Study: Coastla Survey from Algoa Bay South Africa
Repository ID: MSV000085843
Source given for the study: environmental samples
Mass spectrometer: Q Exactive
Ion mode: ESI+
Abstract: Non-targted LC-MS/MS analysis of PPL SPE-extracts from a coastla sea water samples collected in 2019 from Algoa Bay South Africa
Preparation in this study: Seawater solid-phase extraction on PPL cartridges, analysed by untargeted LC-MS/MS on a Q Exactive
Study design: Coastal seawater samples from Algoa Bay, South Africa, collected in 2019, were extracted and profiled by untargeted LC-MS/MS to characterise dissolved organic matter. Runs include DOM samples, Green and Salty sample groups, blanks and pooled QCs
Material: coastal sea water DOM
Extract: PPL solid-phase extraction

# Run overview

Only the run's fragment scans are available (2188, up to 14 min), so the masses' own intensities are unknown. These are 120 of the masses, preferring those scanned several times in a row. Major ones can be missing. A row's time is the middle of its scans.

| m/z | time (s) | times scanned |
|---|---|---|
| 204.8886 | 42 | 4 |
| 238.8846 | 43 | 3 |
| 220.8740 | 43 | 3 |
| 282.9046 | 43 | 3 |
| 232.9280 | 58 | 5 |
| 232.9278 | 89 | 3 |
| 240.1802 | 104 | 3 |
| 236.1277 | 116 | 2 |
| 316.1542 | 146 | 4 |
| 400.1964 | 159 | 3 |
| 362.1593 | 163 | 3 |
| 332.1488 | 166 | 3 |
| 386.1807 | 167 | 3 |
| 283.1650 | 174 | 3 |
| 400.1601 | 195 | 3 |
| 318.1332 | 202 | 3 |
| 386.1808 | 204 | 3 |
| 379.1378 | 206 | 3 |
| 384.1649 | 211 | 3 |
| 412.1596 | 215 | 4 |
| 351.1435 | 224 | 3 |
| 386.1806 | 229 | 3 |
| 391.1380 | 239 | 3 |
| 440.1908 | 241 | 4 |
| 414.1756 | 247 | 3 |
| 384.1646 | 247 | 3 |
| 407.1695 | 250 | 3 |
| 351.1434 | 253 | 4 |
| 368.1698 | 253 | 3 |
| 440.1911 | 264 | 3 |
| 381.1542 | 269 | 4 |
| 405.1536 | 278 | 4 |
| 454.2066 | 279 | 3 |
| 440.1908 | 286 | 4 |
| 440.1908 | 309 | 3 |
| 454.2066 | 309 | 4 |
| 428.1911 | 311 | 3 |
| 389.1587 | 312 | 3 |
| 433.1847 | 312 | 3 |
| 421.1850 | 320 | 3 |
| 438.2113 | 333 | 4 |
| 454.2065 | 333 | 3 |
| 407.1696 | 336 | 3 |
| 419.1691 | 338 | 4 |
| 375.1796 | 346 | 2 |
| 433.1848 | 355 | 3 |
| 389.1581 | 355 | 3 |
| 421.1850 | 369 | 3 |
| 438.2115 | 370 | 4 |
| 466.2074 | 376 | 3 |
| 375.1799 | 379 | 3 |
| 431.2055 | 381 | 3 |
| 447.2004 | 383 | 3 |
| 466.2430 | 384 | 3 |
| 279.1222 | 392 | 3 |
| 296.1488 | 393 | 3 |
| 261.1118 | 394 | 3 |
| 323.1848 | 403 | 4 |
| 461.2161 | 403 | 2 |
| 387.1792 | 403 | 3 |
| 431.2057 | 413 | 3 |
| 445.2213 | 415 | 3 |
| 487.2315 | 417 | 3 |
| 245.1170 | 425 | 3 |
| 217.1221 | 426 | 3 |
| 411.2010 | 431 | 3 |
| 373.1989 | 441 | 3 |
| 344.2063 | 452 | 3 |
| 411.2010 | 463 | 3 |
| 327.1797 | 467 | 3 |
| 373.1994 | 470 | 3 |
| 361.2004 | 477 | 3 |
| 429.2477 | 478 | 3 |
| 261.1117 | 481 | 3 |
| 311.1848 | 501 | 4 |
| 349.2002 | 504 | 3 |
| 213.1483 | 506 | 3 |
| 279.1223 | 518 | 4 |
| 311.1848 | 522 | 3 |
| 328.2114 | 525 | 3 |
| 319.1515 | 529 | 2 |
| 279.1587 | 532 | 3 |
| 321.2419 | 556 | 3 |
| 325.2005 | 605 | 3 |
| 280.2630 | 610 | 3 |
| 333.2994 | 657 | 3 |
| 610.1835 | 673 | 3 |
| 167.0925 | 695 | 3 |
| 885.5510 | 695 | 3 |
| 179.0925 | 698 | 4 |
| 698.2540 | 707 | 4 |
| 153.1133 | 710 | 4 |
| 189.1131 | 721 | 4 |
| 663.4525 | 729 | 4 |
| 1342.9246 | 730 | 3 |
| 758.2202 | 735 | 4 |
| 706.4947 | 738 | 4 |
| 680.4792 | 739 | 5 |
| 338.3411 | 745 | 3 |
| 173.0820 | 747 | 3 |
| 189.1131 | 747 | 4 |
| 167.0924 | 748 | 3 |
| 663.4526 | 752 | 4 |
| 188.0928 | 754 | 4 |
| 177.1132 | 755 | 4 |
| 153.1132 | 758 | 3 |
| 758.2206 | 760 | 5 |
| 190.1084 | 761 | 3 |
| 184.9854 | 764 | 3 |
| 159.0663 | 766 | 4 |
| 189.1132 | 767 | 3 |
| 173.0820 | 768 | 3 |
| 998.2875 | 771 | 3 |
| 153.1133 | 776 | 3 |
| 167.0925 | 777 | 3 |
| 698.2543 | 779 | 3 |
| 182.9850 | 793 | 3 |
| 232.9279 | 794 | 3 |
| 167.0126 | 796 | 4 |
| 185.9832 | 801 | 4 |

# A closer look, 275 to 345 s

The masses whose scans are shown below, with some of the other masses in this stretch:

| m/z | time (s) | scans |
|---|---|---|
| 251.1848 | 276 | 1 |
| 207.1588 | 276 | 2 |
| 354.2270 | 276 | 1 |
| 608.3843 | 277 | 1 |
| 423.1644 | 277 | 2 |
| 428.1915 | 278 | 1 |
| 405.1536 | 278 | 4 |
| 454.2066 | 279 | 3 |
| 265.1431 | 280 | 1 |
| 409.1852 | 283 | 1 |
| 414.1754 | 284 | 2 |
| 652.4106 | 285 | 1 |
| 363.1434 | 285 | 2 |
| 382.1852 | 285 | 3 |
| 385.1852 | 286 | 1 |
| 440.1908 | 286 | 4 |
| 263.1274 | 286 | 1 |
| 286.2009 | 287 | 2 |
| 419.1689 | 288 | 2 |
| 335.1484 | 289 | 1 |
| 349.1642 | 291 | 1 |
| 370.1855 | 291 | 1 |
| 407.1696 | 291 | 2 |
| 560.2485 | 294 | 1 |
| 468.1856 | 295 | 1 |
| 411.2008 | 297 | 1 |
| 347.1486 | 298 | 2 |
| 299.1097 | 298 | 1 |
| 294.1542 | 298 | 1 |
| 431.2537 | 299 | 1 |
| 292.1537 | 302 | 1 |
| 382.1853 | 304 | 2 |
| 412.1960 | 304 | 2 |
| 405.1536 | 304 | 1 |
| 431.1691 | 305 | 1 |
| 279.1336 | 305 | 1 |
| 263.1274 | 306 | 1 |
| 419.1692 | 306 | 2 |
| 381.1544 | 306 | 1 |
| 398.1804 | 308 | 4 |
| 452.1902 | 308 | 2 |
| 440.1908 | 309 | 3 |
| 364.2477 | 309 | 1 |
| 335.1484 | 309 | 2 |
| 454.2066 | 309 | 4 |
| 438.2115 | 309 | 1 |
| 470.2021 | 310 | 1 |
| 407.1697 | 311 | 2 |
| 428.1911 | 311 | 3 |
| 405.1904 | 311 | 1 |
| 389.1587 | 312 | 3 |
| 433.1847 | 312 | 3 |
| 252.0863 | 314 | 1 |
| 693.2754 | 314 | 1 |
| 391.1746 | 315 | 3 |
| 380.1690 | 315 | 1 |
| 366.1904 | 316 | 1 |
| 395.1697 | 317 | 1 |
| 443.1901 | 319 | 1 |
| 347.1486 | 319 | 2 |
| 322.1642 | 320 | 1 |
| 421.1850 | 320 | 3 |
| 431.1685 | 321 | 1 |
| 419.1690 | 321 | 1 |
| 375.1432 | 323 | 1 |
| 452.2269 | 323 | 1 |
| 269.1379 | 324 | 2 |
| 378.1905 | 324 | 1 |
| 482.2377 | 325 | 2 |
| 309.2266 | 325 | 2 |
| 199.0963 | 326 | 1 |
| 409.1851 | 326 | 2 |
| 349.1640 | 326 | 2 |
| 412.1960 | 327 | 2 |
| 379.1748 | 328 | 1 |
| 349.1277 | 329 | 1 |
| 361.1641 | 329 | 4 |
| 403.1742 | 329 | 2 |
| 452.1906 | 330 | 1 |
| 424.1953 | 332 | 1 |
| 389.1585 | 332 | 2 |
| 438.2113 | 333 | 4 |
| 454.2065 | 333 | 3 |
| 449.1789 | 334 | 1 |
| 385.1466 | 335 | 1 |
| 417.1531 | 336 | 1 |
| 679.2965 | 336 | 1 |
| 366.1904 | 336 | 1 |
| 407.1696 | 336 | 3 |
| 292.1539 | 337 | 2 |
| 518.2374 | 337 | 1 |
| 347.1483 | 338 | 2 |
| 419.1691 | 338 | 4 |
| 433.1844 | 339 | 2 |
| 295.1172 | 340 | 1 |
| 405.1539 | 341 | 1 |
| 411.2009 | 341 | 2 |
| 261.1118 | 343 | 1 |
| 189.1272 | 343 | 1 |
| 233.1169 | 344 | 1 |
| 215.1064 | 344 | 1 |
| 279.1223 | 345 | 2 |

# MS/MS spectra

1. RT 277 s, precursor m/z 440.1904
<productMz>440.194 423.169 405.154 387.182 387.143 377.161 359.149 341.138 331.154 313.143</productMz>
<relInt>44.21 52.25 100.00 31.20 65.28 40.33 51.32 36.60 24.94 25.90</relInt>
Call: Ion C21H30NO9+, likely [M+NH4]+ of C21H26O9; structure open.
Fragment ions:
- 440.194 precursor
- 405.154 C21H25O8+ loss of H2O + NH3
- 359.149 C20H23O6+
- 341.138 C20H21O5+
- 331.154 C19H23O5+

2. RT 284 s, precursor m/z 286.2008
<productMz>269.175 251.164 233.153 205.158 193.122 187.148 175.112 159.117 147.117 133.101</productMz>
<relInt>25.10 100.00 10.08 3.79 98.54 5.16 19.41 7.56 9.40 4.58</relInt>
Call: The ion is C15H28NO4+.
Fragment ions:
- 269.175 C15H25O4+ loss of NH3
- 251.164 C15H23O3+ loss of H2O + NH3
- 233.153 C15H21O2+ loss of 2 H2O + NH3
- 193.122 C12H17O2+
- 187.148 C14H19+
- 175.112 C12H15O+
- 159.117 C12H15+
- 147.117 C11H15+

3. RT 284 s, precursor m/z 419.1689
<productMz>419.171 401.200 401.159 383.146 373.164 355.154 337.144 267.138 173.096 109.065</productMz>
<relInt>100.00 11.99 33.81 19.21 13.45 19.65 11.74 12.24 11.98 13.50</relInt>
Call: The ion is C22H27O8+.
Fragment ions:
- 419.171 precursor
- 401.159 C22H25O7+ loss of H2O
- 373.164 C21H25O6+ loss of CH2O2
- 355.154 C21H23O5+ loss of CH2O2 + H2O
- 337.144 C21H21O4+
- 267.138 C18H19O2+
- 173.096 C12H13O+
- 109.065 C7H9O+

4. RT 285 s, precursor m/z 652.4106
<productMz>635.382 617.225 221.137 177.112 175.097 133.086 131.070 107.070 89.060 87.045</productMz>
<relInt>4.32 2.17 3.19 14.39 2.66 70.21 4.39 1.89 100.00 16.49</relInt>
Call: C28H58O15, [M+NH4]+: HO-PEG14-OH or an isomer (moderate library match). OCCOCCOCCOCCOCCOCCOCCOCCOCCOCCOCCOCCOCCOCCO.
Fragment ions:
- 177.112 C8H17O4+
- 175.097 C8H15O4+
- 131.070 C6H11O3+
- 89.060 C4H9O2+
- 87.045 C4H7O2+

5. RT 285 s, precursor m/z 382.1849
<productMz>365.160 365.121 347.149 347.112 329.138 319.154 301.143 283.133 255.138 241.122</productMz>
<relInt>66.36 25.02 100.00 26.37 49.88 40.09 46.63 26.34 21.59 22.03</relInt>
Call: Ion C19H28NO7+, likely [M+NH4]+ of C19H24O7; structure open.
Fragment ions:
- 365.160 C19H25O7+ loss of NH3
- 347.149 C19H23O6+ loss of H2O + NH3
- 329.138 C19H21O5+ loss of 2 H2O + NH3
- 319.154 C18H23O5+ loss of CH5NO2
- 301.143 C18H21O4+
- 283.133 C18H19O3+
- 255.138 C17H19O2+
- 241.122 C16H17O2+

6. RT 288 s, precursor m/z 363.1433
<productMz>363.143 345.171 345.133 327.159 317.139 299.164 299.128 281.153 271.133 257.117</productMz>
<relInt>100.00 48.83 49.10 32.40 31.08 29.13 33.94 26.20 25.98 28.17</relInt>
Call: The ion is C19H23O7+.
Fragment ions:
- 363.143 precursor
- 345.133 C19H21O6+ loss of H2O
- 317.139 C18H21O5+ loss of CH2O2
- 299.128 C18H19O4+ loss of CH2O2 + H2O
- 271.133 C17H19O3+ loss of C2H4O4
- 257.117 C16H17O3+

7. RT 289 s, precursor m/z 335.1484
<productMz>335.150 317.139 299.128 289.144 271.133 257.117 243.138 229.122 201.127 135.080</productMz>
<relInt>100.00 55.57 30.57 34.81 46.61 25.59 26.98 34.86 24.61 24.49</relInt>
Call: The ion is C18H23O6+.
Fragment ions:
- 335.150 precursor
- 317.139 C18H21O5+ loss of H2O
- 299.128 C18H19O4+ loss of 2 H2O
- 289.144 C17H21O4+ loss of CH2O2
- 271.133 C17H19O3+ loss of CH2O2 + H2O
- 257.117 C16H17O3+ loss of C2H6O3
- 243.138 C16H19O2+ loss of C2H4O4
- 229.122 C15H17O2+
- 201.127 C14H17O+

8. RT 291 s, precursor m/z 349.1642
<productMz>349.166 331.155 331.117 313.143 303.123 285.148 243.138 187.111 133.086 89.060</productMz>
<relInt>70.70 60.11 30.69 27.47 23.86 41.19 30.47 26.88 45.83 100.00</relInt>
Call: Ion C19H25O6+, likely [M+H]+ of C19H24O6; structure open.
Fragment ions:
- 349.166 precursor
- 331.155 C19H23O5+ loss of H2O
- 313.143 C19H21O4+ loss of 2 H2O
- 303.123 C17H19O5+ loss of C2H6O
- 285.148 C18H21O3+ loss of CH2O2 + H2O
- 243.138 C16H19O2+
- 187.111 C13H15O+
- 89.060 C4H9O2+

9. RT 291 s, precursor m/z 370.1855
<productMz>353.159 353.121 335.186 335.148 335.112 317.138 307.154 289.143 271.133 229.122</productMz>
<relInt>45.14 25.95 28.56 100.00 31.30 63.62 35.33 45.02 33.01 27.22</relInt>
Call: Ion C18H28NO7+, likely [M+NH4]+ of C18H24O7; structure open.
Fragment ions:
- 353.159 C18H25O7+ loss of NH3
- 335.148 C18H23O6+ loss of H2O + NH3
- 317.138 C18H21O5+ loss of 2 H2O + NH3
- 307.154 C17H23O5+ loss of CH5NO2
- 289.143 C17H21O4+
- 271.133 C17H19O3+
- 229.122 C15H17O2+

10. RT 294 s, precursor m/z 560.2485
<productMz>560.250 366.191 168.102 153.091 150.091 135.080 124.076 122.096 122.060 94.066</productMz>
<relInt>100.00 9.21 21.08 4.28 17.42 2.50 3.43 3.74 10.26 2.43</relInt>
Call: Precursor ion composition C29H38NO10+; no structure assigned.
Fragment ions:
- 560.250 precursor
- 366.191 C19H28NO6+
- 168.102 C9H14NO2+
- 153.091 C9H13O2+
- 150.091 C9H12NO+
- 124.076 C7H10NO+
- 122.096 C8H12N+
- 122.060 C7H8NO+
- 94.066 C6H8N+

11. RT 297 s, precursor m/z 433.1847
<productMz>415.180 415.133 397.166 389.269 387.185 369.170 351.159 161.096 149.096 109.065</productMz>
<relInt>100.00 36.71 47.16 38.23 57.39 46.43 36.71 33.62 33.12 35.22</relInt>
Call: Ion C23H29O8+, likely [M+H]+ of C23H28O8; structure open.
Fragment ions:
- 397.166 C23H25O6+ loss of 2 H2O
- 369.170 C22H25O5+ loss of CH2O2 + H2O
- 351.159 C22H23O4+
- 161.096 C11H13O+
- 149.096 C10H13O+
- 109.065 C7H9O+

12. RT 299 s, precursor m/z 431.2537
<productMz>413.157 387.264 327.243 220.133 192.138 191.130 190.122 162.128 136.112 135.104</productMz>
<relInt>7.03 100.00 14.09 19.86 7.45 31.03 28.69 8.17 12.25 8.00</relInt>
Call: Precursor loses CO2 to 387.264. Tentative formulas, best first: C24H35N2O5+, score 0.67. If right, neutral C24H34N2O5, [M+H]+. If C24H35N2O5+: fragment formulas: 387.264 C23H35N2O3+, 327.243 C21H31N2O+, 220.133 C13H18NO2+, 192.138 C12H18NO+, 190.122 C12H16NO+, 162.128 C11H16N+, 136.112 C9H14N+.

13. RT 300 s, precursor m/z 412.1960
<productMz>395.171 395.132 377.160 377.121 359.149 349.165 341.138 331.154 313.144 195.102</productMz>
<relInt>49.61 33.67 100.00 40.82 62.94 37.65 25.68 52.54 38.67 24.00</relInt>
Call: Ion C20H30NO8+, likely [M+NH4]+ of C20H26O8; structure open.
Fragment ions:
- 395.171 C20H27O8+ loss of NH3
- 377.160 C20H25O7+ loss of H2O + NH3
- 359.149 C20H23O6+ loss of 2 H2O + NH3
- 349.165 C19H25O6+ loss of CH5NO2
- 341.138 C20H21O5+
- 331.154 C19H23O5+
- 313.144 C19H21O4+
- 195.102 C11H15O3+

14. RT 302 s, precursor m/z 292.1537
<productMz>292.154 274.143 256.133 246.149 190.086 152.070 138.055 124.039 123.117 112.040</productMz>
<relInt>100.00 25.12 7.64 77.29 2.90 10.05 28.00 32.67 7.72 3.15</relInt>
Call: Ion C16H22NO4+, likely [M+H]+ of C16H21NO4; structure open.
Fragment ions:
- 292.154 precursor
- 274.143 C16H20NO3+ loss of H2O
- 256.133 C16H18NO2+ loss of 2 H2O
- 246.149 C15H20NO2+ loss of CH2O2
- 152.070 C8H10NO2+
- 138.055 C7H8NO2+
- 124.039 C6H6NO2+
- 123.117 C9H15+
- 112.040 C5H6NO2+

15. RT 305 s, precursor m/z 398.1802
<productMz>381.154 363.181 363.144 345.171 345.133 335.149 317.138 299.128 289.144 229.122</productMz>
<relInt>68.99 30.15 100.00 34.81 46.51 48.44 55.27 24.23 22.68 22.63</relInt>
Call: Ion C19H28NO8+, likely [M+NH4]+ of C19H24O8; structure open.
Fragment ions:
- 363.144 C19H23O7+ loss of H2O + NH3
- 345.133 C19H21O6+ loss of 2 H2O + NH3
- 335.149 C18H23O6+ loss of CH5NO2
- 317.138 C18H21O5+
- 299.128 C18H19O4+
- 289.144 C17H21O4+
- 229.122 C15H17O2+

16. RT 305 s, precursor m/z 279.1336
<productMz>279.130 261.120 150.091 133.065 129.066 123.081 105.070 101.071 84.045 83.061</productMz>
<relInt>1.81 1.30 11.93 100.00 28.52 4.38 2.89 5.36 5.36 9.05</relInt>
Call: Ion C14H19N2O4+, likely [M+H]+ of C14H18N2O4; structure open.
Ranked candidates for C14H18N2O4 [M+H]+:
- 0.06 5-amino-2-[(3,5-dimethylbenzoyl)amino]-5-oxopentanoic acid, Cc1cc(C)cc(C(=O)NC(CCC(N)=O)C(=O)O)c1 (in silico)
- 0.05 5-amino-2-[(4-ethylbenzoyl)amino]-5-oxopentanoic acid, CCc1ccc(C(=O)NC(CCC(N)=O)C(=O)O)cc1 (in silico)
- 0.89 something else
Fragment ions:
- 150.091 C9H12NO+
- 133.065 C9H9O+
- 129.066 C5H9N2O2+
- 123.081 C8H11O+
- 101.071 C4H9N2O+
- 84.045 C4H6NO+
- 83.061 C4H7N2+

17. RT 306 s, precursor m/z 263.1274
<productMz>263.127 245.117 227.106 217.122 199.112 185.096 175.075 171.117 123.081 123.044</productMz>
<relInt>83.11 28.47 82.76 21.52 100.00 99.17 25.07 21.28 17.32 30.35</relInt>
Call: Ion C15H19O4+, likely [M+H]+ of C15H18O4; structure open.
Fragment ions:
- 263.127 precursor
- 245.117 C15H17O3+ loss of H2O
- 227.106 C15H15O2+ loss of 2 H2O
- 217.122 C14H17O2+ loss of CH2O2
- 199.112 C14H15O+ loss of CH2O2 + H2O
- 185.096 C13H13O+ loss of C2H6O3
- 175.075 C11H11O2+ loss of C4H8O2
- 171.117 C13H15+ loss of C2H4O4
- 123.081 C8H11O+
- 123.044 C7H7O2+

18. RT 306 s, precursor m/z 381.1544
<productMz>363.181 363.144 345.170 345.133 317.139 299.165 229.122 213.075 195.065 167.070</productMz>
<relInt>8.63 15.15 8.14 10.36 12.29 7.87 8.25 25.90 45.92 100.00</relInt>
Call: The ion is C19H25O8+.
Fragment ions:
- 363.144 C19H23O7+ loss of H2O
- 345.133 C19H21O6+ loss of 2 H2O
- 317.139 C18H21O5+ loss of CH2O2 + H2O
- 229.122 C15H17O2+
- 213.075 C10H13O5+
- 195.065 C10H11O4+
- 167.070 C9H11O3+

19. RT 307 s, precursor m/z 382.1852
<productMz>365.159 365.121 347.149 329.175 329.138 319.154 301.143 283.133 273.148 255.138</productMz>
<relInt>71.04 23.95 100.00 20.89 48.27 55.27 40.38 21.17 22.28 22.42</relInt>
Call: Ion C19H28NO7+, likely [M+NH4]+ of C19H24O7; structure open.
Fragment ions:
- 365.159 C19H25O7+ loss of NH3
- 347.149 C19H23O6+ loss of H2O + NH3
- 329.138 C19H21O5+ loss of 2 H2O + NH3
- 319.154 C18H23O5+ loss of CH5NO2
- 301.143 C18H21O4+
- 283.133 C18H19O3+
- 255.138 C17H19O2+

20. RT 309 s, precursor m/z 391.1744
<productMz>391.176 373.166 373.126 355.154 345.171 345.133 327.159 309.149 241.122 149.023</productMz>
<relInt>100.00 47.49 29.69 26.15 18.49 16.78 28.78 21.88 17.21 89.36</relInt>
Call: Ion C21H27O7+, likely [M+H]+ of C21H26O7; structure open.
Fragment ions:
- 391.176 precursor
- 373.166 C21H25O6+ loss of H2O
- 355.154 C21H23O5+ loss of 2 H2O
- 345.171 C20H25O5+ loss of CH2O2
- 345.133 C19H21O6+ loss of C2H6O
- 327.159 C20H23O4+ loss of CH2O2 + H2O
- 309.149 C20H21O3+
- 241.122 C16H17O2+
- 149.023 C8H5O3+

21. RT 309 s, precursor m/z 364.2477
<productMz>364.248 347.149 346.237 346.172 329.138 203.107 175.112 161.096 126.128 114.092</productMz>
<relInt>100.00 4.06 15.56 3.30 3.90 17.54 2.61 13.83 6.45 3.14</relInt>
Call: Ion C21H34NO4+, likely [M+H]+ of C21H33NO4; structure open.
Fragment ions:
- 364.248 precursor
- 346.237 C21H32NO3+ loss of H2O
- 203.107 C13H15O2+
- 175.112 C12H15O+
- 161.096 C11H13O+
- 126.128 C8H16N+
- 114.092 C6H12NO+

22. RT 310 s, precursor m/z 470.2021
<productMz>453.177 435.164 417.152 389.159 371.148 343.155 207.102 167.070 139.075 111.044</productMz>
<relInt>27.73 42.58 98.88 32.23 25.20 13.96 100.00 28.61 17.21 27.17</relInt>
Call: Ion C22H32NO10+, likely [M+NH4]+ of C22H28O10; structure open.
Fragment ions:
- 453.177 C22H29O10+ loss of NH3
- 343.155 C20H23O5+
- 207.102 C12H15O3+
- 167.070 C9H11O3+
- 139.075 C8H11O2+
- 111.044 C6H7O2+

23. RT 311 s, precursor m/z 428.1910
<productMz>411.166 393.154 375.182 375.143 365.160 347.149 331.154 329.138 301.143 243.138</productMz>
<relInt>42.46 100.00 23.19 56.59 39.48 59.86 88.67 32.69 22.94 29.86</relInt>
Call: Ion C20H30NO9+, likely [M+NH4]+ of C20H26O9; structure open.
Fragment ions:
- 411.166 C20H27O9+ loss of NH3
- 393.154 C20H25O8+ loss of H2O + NH3
- 375.143 C20H23O7+ loss of 2 H2O + NH3
- 365.160 C19H25O7+ loss of CH5NO2
- 347.149 C19H23O6+
- 331.154 C19H23O5+
- 329.138 C19H21O5+
- 301.143 C18H21O4+
- 243.138 C16H19O2+

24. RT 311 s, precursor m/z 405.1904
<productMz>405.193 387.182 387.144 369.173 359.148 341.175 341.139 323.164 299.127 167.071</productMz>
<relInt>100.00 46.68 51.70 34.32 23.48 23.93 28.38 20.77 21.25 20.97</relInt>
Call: Ion C22H29O7+, likely [M+H]+ of C22H28O7; structure open. Likely class: Prenol lipids.
Fragment ions:
- 405.193 precursor
- 359.148 C20H23O6+ loss of C2H6O
- 341.175 C21H25O4+ loss of CH2O2 + H2O
- 341.139 C20H21O5+
- 323.164 C21H23O3+
- 299.127 C18H19O4+
- 167.071 C9H11O3+

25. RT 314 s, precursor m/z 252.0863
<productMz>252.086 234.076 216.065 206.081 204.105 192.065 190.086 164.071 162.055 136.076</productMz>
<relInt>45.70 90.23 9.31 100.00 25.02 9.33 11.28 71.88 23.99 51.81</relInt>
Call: Ion C12H14NO5+, likely [M+H]+ of C12H13NO5; structure open.
Fragment ions:
- 252.086 precursor
- 234.076 C12H12NO4+ loss of H2O
- 216.065 C12H10NO3+ loss of 2 H2O
- 206.081 C11H12NO3+ loss of CH2O2
- 192.065 C10H10NO3+ loss of C2H4O2
- 190.086 C11H12NO2+ loss of CH2O3
- 164.071 C9H10NO2+ loss of C3H4O3
- 162.055 C9H8NO2+ loss of C3H6O3
- 136.076 C8H10NO+

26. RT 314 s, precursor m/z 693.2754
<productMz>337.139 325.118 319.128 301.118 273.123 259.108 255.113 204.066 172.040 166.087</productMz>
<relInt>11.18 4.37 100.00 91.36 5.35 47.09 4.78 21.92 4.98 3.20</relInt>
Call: Ion formula probably C35H41N4O11+. Likely class: Tetrapyrroles and derivatives.
Fragment ions:
- 337.139 C16H21N2O6+
- 319.128 C16H19N2O5+
- 301.118 C16H17N2O4+
- 259.108 C14H15N2O3+
- 255.113 C15H15N2O2+
- 204.066 C11H10NO3+
- 172.040 C10H6NO2+

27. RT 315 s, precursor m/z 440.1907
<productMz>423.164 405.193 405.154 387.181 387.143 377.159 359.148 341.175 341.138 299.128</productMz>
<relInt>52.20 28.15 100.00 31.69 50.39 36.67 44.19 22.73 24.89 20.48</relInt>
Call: Ion C21H30NO9+, likely [M+NH4]+ of C21H26O9; structure open.
Fragment ions:
- 405.154 C21H25O8+ loss of H2O + NH3
- 377.159 C20H25O7+ loss of CH5NO2
- 359.148 C20H23O6+
- 299.128 C18H19O4+

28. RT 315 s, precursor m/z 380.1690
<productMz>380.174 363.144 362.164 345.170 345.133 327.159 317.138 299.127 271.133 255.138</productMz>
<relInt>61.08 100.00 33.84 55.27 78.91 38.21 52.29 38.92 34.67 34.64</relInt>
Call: Precursor loses NH3 to 363.144, H2O + NH3 to 345.133.

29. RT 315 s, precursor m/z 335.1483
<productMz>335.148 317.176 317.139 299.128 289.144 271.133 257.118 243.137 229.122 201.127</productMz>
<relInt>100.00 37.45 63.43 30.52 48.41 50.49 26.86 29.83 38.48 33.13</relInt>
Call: The ion is C18H23O6+.
Fragment ions:
- 335.148 precursor
- 317.139 C18H21O5+ loss of H2O
- 299.128 C18H19O4+ loss of 2 H2O
- 289.144 C17H21O4+ loss of CH2O2
- 271.133 C17H19O3+ loss of CH2O2 + H2O
- 257.118 C16H17O3+ loss of C2H6O3
- 229.122 C15H17O2+
- 201.127 C14H17O+

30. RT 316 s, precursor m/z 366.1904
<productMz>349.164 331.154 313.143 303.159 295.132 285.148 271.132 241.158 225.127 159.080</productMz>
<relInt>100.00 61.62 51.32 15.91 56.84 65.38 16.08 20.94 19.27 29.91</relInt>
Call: Ion C19H28NO6+, likely [M+NH4]+ of C19H24O6; structure open.
Ranked candidates for C19H24O6 [M+NH4]+:
- 0.10 C=C(C)C1CC=C2C(=O)OC(CC3(C)CC(=O)C(CC(=O)C1)O3)C2O
- 0.08 Abyssomicin I, CC1CCC(=O)C2=C3OC4(C)C(C)CC3(OC2=O)C(C=CC1O)C4O
- 0.82 something else
Fragment ions:
- 349.164 C19H25O6+ loss of NH3
- 331.154 C19H23O5+ loss of H2O + NH3
- 303.159 C18H23O4+ loss of CH5NO2
- 295.132 C19H19O3+
- 285.148 C18H21O3+
- 271.132 C17H19O3+
- 241.158 C17H21O+
- 225.127 C16H17O+
- 159.080 C11H11O+

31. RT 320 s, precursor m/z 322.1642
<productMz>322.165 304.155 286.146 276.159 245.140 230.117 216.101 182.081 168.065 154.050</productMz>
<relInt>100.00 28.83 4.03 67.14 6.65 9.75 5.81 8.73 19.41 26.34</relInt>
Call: Ion C17H24NO5+, likely [M+H]+ of C17H23NO5; structure open.
Fragment ions:
- 322.165 precursor
- 304.155 C17H22NO4+ loss of H2O
- 276.159 C16H22NO3+ loss of CH2O2
- 230.117 C14H16NO2+ loss of C3H8O3
- 182.081 C9H12NO3+
- 168.065 C8H10NO3+
- 154.050 C7H8NO3+

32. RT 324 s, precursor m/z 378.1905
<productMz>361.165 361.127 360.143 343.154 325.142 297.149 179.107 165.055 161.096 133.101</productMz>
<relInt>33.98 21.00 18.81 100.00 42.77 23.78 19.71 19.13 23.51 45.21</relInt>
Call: Ion C20H28NO6+, likely [M+NH4]+ of C20H24O6; structure open.
Fragment ions:
- 361.165 C20H25O6+ loss of NH3
- 343.154 C20H23O5+ loss of H2O + NH3
- 297.149 C19H21O3+
- 179.107 C11H15O2+
- 165.055 C9H9O3+
- 161.096 C11H13O+

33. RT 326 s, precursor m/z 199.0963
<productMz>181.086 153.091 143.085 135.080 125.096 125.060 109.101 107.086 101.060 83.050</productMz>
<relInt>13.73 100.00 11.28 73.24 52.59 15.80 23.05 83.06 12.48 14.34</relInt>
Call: Ion C10H15O4+, likely [M+H]+ of C10H14O4; structure open.
Fragment ions:
- 181.086 C10H13O3+ loss of H2O
- 153.091 C9H13O2+ loss of CH2O2
- 125.096 C8H13O+ loss of C2H2O3
- 125.060 C7H9O2+ loss of C3H6O2
- 109.101 C8H13+ loss of C2H2O4
- 107.086 C8H11+ loss of C2H4O4
- 101.060 C5H9O2+ loss of C5H6O2
- 83.050 C5H7O+

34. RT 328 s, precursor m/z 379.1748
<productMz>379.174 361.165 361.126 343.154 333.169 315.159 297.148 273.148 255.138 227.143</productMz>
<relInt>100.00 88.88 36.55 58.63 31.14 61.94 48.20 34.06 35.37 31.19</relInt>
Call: The ion is C20H27O7+.
Fragment ions:
- 379.174 precursor
- 361.165 C20H25O6+ loss of H2O
- 343.154 C20H23O5+ loss of 2 H2O
- 333.169 C19H25O5+ loss of CH2O2
- 315.159 C19H23O4+ loss of CH2O2 + H2O
- 273.148 C17H21O3+
- 255.138 C17H19O2+
- 227.143 C16H19O+

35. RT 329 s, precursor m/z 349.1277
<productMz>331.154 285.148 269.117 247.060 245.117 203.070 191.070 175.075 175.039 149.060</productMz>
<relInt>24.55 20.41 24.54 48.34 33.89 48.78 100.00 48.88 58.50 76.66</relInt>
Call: Ion C18H21O7+, likely [M+H]+ of C18H20O7; structure open.
Fragment ions:
- 269.117 C17H17O3+ loss of CH4O4
- 247.060 C13H11O5+
- 245.117 C15H17O3+
- 203.070 C12H11O3+
- 191.070 C11H11O3+
- 175.075 C11H11O2+
- 175.039 C10H7O3+
- 149.060 C9H9O2+

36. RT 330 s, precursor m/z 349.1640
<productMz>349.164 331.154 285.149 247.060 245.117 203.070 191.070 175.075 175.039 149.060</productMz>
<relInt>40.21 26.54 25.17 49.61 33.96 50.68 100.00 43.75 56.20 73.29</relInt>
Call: The ion is C19H25O6+.
Fragment ions:
- 349.164 precursor
- 331.154 C19H23O5+ loss of H2O
- 285.149 C18H21O3+ loss of CH2O2 + H2O
- 247.060 C13H11O5+
- 245.117 C15H17O3+
- 203.070 C12H11O3+
- 191.070 C11H11O3+
- 175.075 C11H11O2+
- 175.039 C10H7O3+
- 149.060 C9H9O2+

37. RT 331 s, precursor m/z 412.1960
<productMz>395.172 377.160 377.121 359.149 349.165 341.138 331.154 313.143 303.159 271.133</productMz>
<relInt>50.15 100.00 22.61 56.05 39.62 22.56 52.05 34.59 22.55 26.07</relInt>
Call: Ion C20H30NO8+, likely [M+NH4]+ of C20H26O8; structure open.
Fragment ions:
- 377.160 C20H25O7+ loss of H2O + NH3
- 359.149 C20H23O6+ loss of 2 H2O + NH3
- 349.165 C19H25O6+ loss of CH5NO2
- 341.138 C20H21O5+
- 331.154 C19H23O5+
- 313.143 C19H21O4+
- 303.159 C18H23O4+
- 271.133 C17H19O3+

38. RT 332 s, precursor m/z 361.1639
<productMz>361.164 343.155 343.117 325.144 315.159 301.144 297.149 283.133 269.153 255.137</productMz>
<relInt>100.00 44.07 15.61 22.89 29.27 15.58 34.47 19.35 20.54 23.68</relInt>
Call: The ion is C20H25O6+.
Fragment ions:
- 361.164 precursor
- 343.155 C20H23O5+ loss of H2O
- 325.144 C20H21O4+ loss of 2 H2O
- 315.159 C19H23O4+ loss of CH2O2
- 301.144 C18H21O4+ loss of C2H4O2
- 297.149 C19H21O3+ loss of CH2O2 + H2O
- 283.133 C18H19O3+ loss of C2H6O3
- 269.153 C18H21O2+ loss of C2H4O4

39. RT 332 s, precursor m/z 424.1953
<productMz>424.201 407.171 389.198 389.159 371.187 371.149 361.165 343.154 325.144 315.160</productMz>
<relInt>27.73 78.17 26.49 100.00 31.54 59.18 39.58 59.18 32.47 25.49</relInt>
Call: Ion C21H30NO8+, likely [M+NH4]+ of C21H26O8; structure open.
Fragment ions:
- 424.201 precursor
- 407.171 C21H27O8+ loss of NH3
- 389.159 C21H25O7+ loss of H2O + NH3
- 371.149 C21H23O6+ loss of 2 H2O + NH3
- 361.165 C20H25O6+ loss of CH5NO2
- 343.154 C20H23O5+
- 325.144 C20H21O4+
- 315.160 C19H23O4+

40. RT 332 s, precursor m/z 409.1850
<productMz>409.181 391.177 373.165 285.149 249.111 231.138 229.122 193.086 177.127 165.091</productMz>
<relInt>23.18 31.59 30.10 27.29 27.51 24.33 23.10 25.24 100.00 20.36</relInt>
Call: Ion C21H29O8+, likely [M+H]+ of C21H28O8; structure open.
Fragment ions:
- 391.177 C21H27O7+ loss of H2O
- 373.165 C21H25O6+ loss of 2 H2O
- 285.149 C18H21O3+
- 231.138 C15H19O2+
- 229.122 C15H17O2+
- 193.086 C11H13O3+
- 177.127 C12H17O+
- 165.091 C10H13O2+

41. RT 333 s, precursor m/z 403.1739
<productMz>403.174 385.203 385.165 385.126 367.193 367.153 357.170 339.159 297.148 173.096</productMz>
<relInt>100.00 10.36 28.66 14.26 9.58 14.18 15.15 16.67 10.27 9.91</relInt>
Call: The ion is C22H27O7+.
Fragment ions:
- 403.174 precursor
- 385.165 C22H25O6+ loss of H2O
- 357.170 C21H25O5+ loss of CH2O2
- 339.159 C21H23O4+ loss of CH2O2 + H2O
- 297.148 C19H21O3+
- 173.096 C12H13O+

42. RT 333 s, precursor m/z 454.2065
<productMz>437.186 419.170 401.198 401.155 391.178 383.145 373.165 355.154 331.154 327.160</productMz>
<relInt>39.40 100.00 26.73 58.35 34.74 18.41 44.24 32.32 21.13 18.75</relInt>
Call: Ion C22H32NO9+, likely [M+NH4]+ of C22H28O9; structure open.
Fragment ions:
- 419.170 C22H27O8+ loss of H2O + NH3
- 373.165 C21H25O6+
- 355.154 C21H23O5+
- 331.154 C19H23O5+
- 327.160 C20H23O4+

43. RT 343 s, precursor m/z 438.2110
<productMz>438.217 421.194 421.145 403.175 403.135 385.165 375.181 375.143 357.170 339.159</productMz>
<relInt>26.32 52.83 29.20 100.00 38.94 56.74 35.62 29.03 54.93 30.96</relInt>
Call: Ion C22H32NO8+, likely [M+NH4]+ of C22H28O8; structure open.
Fragment ions:
- 438.217 precursor
- 403.175 C22H27O7+ loss of H2O + NH3
- 385.165 C22H25O6+ loss of 2 H2O + NH3
- 375.181 C21H27O6+ loss of CH5NO2
- 357.170 C21H25O5+
- 339.159 C21H23O4+

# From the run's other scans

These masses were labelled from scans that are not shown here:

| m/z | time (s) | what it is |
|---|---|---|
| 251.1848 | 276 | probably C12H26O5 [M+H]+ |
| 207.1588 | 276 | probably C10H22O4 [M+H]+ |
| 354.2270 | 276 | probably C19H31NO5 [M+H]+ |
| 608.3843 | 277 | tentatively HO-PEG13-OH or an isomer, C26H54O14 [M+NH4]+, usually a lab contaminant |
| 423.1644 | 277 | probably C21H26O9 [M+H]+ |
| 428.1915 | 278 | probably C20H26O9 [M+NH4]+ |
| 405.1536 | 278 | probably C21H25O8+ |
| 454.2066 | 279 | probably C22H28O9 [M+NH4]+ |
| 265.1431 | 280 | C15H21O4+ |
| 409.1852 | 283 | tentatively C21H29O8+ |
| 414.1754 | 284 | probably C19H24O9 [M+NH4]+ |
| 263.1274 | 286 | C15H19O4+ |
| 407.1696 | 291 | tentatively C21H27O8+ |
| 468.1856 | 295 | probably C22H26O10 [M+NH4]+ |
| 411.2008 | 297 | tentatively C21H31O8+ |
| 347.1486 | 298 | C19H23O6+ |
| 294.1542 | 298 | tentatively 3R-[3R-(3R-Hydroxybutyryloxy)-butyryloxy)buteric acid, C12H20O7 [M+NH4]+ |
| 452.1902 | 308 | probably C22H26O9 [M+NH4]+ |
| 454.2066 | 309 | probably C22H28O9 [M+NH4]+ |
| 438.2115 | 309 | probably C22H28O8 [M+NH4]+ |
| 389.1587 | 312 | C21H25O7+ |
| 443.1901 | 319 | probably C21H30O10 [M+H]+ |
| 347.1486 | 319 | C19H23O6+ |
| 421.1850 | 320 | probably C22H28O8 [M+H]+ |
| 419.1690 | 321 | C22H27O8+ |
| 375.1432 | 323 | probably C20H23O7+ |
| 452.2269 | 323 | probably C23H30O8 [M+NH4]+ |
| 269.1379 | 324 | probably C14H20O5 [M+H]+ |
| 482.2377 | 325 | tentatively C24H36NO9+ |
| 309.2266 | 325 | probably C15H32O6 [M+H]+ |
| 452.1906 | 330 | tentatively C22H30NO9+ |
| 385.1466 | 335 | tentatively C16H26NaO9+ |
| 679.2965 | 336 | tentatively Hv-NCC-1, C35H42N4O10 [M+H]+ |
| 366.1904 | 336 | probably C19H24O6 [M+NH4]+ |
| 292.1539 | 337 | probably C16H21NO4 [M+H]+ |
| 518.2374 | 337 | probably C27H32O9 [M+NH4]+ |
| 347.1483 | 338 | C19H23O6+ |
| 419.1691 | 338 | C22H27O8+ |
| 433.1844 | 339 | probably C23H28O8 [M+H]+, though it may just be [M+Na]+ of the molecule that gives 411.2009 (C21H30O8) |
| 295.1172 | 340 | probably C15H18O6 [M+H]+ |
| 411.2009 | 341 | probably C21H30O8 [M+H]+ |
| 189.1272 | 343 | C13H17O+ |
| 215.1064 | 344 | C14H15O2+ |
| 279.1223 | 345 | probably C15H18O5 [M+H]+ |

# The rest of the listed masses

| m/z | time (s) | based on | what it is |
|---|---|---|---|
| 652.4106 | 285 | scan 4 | tentatively HO-PEG14-OH or an isomer, C28H58O15 [M+NH4]+, usually a lab contaminant |
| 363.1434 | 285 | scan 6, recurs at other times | C19H23O7+ (perhaps background, or a peak's tail) |
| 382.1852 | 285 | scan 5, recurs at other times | probably C19H24O7 [M+NH4]+ (perhaps background, or a peak's tail) |
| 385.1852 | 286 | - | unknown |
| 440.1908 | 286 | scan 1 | probably C21H26O9 [M+NH4]+ |
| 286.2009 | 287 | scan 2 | C15H28NO4+ |
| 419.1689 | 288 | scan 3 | C22H27O8+ |
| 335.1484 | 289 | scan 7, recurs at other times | C18H23O6+ (perhaps background, or a peak's tail) |
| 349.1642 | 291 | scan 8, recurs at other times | probably C19H24O6 [M+H]+ (perhaps background, or a peak's tail) |
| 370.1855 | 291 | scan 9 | probably C18H24O7 [M+NH4]+ |
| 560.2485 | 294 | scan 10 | C29H38NO10+ |
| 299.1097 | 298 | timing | probably [M+Na]+ of the molecule that gives 294.1542 (C12H20O7) |
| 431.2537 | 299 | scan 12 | unknown |
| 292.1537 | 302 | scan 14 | probably C16H21NO4 [M+H]+ |
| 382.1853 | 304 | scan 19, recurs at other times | probably C19H24O7 [M+NH4]+ (perhaps background, or a peak's tail) |
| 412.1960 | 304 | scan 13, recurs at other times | probably C20H26O8 [M+NH4]+ (perhaps background, or a peak's tail) |
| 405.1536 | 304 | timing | probably [M+H-H2O]+ of the molecule that gives 440.1908 (C21H26O9) |
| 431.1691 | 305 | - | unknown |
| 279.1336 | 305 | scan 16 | probably C14H18N2O4 [M+H]+ |
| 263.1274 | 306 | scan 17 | probably C15H18O4 [M+H]+ |
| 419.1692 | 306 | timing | probably [M+H-H2O]+ of the molecule that gives 454.2066 (C22H28O9) |
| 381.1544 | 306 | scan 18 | C19H25O8+ |
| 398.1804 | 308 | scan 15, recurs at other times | probably C19H24O8 [M+NH4]+ (perhaps background, or a peak's tail) |
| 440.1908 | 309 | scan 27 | probably C21H26O9 [M+NH4]+ |
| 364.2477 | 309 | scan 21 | probably C21H33NO4 [M+H]+ |
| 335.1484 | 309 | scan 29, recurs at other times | C18H23O6+ (perhaps background, or a peak's tail) |
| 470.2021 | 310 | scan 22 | probably C22H28O10 [M+NH4]+ |
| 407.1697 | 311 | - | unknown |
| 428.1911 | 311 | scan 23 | probably C20H26O9 [M+NH4]+ |
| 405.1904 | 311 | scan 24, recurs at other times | probably C22H28O7 [M+H]+ (perhaps background, or a peak's tail) |
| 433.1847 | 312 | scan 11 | probably C23H28O8 [M+H]+ |
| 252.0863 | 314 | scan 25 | probably C12H13NO5 [M+H]+ |
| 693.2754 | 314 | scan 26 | tentatively C35H41N4O11+ |
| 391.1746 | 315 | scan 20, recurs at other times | probably C21H26O7 [M+H]+ (perhaps background, or a peak's tail) |
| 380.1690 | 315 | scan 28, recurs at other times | unknown (perhaps background, or a peak's tail) |
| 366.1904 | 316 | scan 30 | probably C19H24O6 [M+NH4]+ |
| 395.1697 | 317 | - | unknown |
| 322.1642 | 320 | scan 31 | probably C17H23NO5 [M+H]+ |
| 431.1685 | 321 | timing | probably [M+Na]+ of the molecule that gives 409.1851 (C21H28O8) |
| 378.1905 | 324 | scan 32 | probably C20H24O6 [M+NH4]+ |
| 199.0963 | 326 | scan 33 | probably C10H14O4 [M+H]+ |
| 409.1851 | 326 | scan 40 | probably C21H28O8 [M+H]+ |
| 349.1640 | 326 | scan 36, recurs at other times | C19H25O6+ (perhaps background, or a peak's tail) |
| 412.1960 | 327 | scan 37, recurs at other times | probably C20H26O8 [M+NH4]+ (perhaps background, or a peak's tail) |
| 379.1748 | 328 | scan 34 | C20H27O7+ |
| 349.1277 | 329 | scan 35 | probably C18H20O7 [M+H]+ |
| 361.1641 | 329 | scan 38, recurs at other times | C20H25O6+ (perhaps background, or a peak's tail) |
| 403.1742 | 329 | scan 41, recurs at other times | C22H27O7+ (perhaps background, or a peak's tail) |
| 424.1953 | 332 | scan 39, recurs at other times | probably C21H26O8 [M+NH4]+ (perhaps background, or a peak's tail) |
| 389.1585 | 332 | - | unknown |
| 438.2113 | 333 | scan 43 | probably C22H28O8 [M+NH4]+ |
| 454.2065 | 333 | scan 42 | probably C22H28O9 [M+NH4]+ |
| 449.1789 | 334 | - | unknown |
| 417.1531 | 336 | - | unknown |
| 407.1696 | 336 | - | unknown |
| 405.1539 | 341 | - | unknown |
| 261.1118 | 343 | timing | probably [M+H-H2O]+ of the molecule that gives 279.1223 (C15H18O5) |
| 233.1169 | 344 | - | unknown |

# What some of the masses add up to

- At 298 s, 2 masses probably come from one molecule, tentatively 3R-[3R-(3R-Hydroxybutyryloxy)-butyryloxy)buteric acid (C12H20O7): 294.1542 [M+NH4]+ and 299.1097 [M+Na]+.
- At 309 s, 2 masses probably come from one molecule, C21H26O9: 440.1908 [M+NH4]+ and 405.1536 [M+H-H2O]+.
- At 309 s, 2 masses probably come from one molecule, C22H28O9: 454.2066 [M+NH4]+ and 419.1692 [M+H-H2O]+.
- At 326 s, 2 masses probably come from one molecule, C21H28O8: 409.1851 [M+H]+ and 431.1685 [M+Na]+.
- At 345 s, 2 masses probably come from one molecule, C15H18O5: 279.1223 [M+H]+ and 261.1118 [M+H-H2O]+.